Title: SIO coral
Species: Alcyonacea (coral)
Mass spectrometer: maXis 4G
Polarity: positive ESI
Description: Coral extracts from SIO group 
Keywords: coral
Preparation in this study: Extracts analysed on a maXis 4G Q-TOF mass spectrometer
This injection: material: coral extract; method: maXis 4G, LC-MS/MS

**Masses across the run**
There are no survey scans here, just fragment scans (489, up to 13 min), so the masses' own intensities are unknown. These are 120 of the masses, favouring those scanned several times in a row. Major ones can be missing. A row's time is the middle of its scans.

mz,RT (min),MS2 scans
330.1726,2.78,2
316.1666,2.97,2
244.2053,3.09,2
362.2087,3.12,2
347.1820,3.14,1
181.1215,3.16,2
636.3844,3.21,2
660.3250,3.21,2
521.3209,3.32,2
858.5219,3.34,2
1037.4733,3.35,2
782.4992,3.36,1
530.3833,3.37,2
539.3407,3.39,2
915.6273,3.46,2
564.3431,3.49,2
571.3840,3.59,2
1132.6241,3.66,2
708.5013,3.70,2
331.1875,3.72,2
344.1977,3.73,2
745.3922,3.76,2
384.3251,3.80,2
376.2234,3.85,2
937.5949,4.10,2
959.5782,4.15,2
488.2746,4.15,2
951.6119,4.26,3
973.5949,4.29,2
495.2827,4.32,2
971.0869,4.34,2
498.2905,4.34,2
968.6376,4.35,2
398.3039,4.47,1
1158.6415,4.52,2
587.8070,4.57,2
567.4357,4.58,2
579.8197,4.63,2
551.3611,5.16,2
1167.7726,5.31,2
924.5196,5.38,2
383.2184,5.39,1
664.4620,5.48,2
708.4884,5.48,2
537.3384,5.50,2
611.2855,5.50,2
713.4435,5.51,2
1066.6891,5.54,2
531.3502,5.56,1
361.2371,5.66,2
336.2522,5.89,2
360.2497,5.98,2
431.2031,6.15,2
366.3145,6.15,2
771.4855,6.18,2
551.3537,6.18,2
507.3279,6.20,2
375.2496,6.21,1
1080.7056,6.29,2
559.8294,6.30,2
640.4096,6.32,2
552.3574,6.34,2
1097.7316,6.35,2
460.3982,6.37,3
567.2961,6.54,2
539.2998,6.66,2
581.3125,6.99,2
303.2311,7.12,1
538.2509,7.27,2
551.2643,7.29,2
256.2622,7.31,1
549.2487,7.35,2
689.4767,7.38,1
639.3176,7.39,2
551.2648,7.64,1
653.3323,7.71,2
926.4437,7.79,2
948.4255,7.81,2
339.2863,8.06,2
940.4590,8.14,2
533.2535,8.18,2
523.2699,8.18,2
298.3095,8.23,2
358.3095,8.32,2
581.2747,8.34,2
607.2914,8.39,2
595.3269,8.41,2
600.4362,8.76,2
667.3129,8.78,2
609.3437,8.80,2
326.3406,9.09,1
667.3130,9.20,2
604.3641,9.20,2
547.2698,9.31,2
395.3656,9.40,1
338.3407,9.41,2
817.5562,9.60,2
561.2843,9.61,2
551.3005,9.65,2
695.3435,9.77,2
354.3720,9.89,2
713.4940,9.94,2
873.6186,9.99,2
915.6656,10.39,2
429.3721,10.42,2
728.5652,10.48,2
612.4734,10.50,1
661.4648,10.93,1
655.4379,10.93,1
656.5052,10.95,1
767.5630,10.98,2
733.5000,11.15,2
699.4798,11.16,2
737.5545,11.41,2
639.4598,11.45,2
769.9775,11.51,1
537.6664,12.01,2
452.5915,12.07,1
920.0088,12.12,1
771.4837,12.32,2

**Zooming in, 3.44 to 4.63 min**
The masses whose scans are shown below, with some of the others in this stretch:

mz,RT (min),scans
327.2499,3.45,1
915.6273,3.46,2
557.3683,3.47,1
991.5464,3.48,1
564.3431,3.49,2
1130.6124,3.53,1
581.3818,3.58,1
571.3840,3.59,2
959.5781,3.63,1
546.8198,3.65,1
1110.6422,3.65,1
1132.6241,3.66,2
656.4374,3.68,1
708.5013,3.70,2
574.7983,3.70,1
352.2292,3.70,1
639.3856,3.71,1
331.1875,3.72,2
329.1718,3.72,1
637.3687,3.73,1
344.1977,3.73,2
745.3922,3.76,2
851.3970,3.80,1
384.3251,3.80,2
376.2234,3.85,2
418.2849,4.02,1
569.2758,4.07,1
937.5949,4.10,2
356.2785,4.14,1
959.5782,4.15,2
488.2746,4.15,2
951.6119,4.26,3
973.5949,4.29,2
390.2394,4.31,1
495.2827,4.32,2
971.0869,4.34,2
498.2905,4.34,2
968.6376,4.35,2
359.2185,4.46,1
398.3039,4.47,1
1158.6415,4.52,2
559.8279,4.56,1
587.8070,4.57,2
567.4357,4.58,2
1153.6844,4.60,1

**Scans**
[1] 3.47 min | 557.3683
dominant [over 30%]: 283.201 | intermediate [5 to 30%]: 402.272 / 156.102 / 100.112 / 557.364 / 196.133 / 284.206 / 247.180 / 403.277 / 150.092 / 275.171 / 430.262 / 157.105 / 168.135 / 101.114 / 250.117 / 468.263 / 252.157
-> Tentative composition C31H49N4O5+.
Annotated peaks: 557.364: precursor; 402.272: C23H36N3O3+; 283.201: C15H27N2O3+; 275.171: C11H23N4O4+; 250.117: C12H16N3O3+; 247.180: C15H23N2O+; 196.133: C11H18NO2+; 156.102: C8H14NO2+; 100.112: C6H14N+

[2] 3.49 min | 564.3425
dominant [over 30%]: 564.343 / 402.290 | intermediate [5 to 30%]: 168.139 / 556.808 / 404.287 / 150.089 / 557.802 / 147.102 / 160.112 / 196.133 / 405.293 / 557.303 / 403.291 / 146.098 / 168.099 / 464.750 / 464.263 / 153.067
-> Precursor loses C6H10O5 to 402.290. Fragments with one fitting formula: 160.112 C11H14N+.

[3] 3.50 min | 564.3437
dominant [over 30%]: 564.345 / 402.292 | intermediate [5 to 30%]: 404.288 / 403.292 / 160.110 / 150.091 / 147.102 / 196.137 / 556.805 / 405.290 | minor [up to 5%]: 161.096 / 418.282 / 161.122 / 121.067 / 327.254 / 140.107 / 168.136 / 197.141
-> Precursor loses C6H10O5 to 402.292. Fragments with one fitting formula: 150.091 C9H12NO+, 140.107 C8H14NO+.

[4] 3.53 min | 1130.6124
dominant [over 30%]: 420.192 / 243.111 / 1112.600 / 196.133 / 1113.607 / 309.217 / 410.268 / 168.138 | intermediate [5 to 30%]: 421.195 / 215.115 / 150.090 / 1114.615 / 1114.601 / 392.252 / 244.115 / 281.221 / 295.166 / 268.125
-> Precursor loses H2O to 1112.600. Fragments with one fitting formula: 168.138 C10H18NO+.

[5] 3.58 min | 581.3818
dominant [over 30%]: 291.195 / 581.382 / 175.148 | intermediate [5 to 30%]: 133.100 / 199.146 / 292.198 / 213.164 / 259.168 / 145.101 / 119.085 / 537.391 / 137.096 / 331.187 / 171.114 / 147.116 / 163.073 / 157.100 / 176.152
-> Tentative composition C36H53O6+.
Annotated peaks: 581.382: precursor; 537.391: C35H53O4+ (loss of CO2); 291.195: C18H27O3+; 259.168: C17H23O2+; 199.146: C15H19+; 175.148: C13H19+; 157.100: C12H13+; 147.116: C11H15+; 145.101: C11H13+; 137.096: C9H13O+; 133.100: C10H13+; 119.085: C9H11+

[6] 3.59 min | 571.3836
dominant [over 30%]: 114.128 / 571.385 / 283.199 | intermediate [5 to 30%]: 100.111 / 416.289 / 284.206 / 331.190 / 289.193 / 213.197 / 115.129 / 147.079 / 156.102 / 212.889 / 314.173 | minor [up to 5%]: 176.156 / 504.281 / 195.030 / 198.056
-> Fragments with one fitting formula: 156.102 C8H14NO2+, 114.128 C7H16N+, 100.111 C6H14N+.

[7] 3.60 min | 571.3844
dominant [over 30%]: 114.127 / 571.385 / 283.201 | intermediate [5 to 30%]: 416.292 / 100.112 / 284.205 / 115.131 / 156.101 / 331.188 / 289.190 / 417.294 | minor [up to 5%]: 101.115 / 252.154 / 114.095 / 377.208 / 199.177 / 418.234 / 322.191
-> Fragments with one fitting formula: 114.127 C7H16N+, 100.112 C6H14N+.

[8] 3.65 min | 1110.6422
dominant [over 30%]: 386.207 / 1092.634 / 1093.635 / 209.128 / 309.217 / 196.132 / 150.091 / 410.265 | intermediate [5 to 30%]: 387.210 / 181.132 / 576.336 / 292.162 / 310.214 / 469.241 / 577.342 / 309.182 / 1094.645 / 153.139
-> Precursor loses H2O to 1092.634. Fragments with one fitting formula: 153.139 C9H17N2+, 150.091 C9H12NO+.

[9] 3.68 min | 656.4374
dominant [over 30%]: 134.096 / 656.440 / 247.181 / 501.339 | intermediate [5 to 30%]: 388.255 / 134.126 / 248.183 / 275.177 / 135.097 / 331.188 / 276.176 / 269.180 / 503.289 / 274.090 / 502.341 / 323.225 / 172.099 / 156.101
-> Fragments with one fitting formula: 134.096 C9H12N+.

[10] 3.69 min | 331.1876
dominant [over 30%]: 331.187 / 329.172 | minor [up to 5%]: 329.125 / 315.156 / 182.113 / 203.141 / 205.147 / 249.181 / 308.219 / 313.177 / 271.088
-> Composition C18H28NaO4+; not identified further.

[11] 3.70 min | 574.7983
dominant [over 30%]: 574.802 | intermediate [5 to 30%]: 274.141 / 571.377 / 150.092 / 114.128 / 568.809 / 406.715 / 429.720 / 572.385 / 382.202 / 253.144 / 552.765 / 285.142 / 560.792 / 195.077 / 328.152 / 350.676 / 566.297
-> Fragments with one fitting formula: 150.092 C9H12NO+, 114.128 C7H16N+.

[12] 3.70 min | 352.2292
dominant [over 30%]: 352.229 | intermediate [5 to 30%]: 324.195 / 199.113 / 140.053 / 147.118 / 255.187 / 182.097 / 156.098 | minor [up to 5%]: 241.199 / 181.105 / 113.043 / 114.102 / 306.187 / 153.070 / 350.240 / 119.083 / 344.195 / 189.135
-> Precursor loses C2H6O to 306.187.

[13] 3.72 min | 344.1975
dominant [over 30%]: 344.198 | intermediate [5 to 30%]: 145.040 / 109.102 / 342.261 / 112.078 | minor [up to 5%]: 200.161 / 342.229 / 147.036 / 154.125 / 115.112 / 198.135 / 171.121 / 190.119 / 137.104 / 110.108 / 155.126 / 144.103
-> Fragments with one fitting formula: 115.112 C7H15O+, 109.102 C8H13+.

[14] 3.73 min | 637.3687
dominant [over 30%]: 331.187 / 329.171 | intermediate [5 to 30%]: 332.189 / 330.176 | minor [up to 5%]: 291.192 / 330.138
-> Ranked ion formulas (unconfirmed): C33H53N2O10+ 0.09.

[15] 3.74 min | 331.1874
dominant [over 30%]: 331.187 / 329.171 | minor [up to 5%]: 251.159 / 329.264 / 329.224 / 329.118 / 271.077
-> Tentative composition C18H28NaO4+.

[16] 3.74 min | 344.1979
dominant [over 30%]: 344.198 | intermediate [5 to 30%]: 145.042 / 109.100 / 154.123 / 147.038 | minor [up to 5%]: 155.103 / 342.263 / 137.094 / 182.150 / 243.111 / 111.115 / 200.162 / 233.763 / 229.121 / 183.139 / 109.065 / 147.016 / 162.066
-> Fragments with one fitting formula: 109.100 C8H13+, 109.065 C7H9O+.

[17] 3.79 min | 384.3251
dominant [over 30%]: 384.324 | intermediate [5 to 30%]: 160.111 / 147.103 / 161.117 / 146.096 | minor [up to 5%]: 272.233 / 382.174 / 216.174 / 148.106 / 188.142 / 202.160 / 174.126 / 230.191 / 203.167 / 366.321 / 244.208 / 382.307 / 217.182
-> Tentative composition C26H42NO+.
Annotated peaks: 384.324: precursor; 230.191: C16H24N+; 216.174: C15H22N+; 188.142: C13H18N+; 160.111: C11H14N+; 147.103: C10H13N+•; 146.096: C10H12N+

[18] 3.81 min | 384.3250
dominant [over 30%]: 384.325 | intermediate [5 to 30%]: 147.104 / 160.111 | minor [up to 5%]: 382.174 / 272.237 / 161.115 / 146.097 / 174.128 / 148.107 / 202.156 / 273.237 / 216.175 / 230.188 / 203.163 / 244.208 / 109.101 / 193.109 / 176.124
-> Tentative composition C26H42NO+.
Annotated peaks: 384.325: precursor; 272.237: C19H30N+; 216.175: C15H22N+; 174.128: C12H16N+; 160.111: C11H14N+; 147.104: C10H13N+•; 146.097: C10H12N+; 109.101: C8H13+

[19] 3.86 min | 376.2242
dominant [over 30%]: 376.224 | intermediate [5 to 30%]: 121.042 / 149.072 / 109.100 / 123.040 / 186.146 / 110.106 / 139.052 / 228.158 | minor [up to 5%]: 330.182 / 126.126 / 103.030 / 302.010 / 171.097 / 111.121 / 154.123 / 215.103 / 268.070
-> Precursor loses C2H6O to 330.182. Fragments with one fitting formula: 154.123 C9H16NO+, 109.100 C8H13+.

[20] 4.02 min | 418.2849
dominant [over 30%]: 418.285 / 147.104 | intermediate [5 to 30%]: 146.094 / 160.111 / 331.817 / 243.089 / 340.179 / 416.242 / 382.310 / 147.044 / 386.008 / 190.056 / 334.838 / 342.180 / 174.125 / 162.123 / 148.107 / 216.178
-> Tentative composition C27H36N3O+.

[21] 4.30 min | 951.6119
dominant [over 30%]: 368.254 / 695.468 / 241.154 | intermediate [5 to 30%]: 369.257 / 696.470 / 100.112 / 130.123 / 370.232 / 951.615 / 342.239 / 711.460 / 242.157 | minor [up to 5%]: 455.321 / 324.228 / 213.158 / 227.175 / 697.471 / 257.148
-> Fragments with one fitting formula: 130.123 C7H16NO+, 100.112 C6H14N+.

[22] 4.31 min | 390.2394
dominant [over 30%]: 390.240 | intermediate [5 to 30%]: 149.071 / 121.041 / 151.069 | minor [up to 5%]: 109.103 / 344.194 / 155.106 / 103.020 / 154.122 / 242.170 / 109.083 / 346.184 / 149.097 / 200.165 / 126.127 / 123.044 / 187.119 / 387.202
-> Fragments with one fitting formula: 126.127 C8H16N+.

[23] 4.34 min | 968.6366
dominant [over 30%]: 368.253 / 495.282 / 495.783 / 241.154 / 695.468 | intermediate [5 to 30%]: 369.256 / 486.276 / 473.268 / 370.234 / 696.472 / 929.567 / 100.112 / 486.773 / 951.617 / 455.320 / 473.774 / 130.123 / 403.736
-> Fragments with one fitting formula: 130.123 C7H16NO+, 100.112 C6H14N+.

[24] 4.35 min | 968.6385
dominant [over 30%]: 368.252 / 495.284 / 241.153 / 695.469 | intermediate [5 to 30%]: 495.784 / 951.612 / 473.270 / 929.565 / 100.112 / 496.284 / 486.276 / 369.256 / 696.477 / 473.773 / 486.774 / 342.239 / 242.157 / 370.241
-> Precursor loses NH3 to 951.612. Fragments with one fitting formula: 100.112 C6H14N+.

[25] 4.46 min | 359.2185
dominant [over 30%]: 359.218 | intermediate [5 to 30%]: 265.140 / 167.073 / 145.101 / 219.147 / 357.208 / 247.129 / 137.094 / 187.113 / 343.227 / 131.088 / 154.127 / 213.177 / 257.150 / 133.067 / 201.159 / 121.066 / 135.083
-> Likely formula C20H32O4 ([M+Na]+, ion C20H32NaO4+).

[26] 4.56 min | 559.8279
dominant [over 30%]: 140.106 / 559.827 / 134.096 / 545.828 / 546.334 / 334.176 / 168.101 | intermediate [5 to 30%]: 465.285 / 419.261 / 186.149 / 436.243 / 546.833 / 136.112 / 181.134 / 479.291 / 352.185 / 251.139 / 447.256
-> Fragments with one fitting formula: 136.112 C9H14N+, 134.096 C9H12N+.

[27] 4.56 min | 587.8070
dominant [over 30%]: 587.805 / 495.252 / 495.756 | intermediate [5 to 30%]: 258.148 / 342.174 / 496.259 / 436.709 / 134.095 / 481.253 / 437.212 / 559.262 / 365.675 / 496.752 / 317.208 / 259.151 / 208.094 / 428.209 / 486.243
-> Unknown.

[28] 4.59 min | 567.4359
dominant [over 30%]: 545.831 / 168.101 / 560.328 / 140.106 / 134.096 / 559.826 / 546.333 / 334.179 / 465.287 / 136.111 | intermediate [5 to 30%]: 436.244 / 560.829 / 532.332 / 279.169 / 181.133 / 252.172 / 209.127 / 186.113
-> Fragments with one fitting formula: 136.111 C9H14N+, 134.096 C9H12N+.

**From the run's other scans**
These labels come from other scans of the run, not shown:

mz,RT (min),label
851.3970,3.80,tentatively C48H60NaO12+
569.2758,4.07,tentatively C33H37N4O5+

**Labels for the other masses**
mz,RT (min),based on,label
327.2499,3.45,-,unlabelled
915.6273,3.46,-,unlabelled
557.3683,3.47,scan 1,tentatively C31H49N4O5+
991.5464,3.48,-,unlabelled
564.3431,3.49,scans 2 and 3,unlabelled
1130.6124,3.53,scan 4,unlabelled
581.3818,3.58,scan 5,tentatively C36H53O6+
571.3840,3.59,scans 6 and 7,unlabelled
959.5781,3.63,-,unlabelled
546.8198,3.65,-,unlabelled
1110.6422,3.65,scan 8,unlabelled
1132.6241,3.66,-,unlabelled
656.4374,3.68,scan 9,unlabelled
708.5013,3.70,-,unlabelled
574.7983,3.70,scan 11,unlabelled
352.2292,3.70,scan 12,unlabelled
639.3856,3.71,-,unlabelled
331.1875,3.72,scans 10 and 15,probably C18H28NaO4+
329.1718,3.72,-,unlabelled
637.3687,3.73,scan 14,unlabelled
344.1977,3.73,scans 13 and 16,unlabelled
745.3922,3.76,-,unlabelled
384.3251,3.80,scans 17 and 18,tentatively C26H42NO+
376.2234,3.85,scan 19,unlabelled
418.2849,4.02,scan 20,tentatively C27H36N3O+
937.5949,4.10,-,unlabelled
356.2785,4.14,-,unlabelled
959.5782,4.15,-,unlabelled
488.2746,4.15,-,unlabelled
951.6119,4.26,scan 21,unlabelled
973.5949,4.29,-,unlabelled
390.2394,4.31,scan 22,unlabelled
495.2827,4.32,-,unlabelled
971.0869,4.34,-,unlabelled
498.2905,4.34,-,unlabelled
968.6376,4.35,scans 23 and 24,unlabelled
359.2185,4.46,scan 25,probably C20H32O4 [M+Na]+
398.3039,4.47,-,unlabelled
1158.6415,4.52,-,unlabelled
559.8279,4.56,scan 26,unlabelled
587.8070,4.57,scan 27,unlabelled
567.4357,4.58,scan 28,unlabelled
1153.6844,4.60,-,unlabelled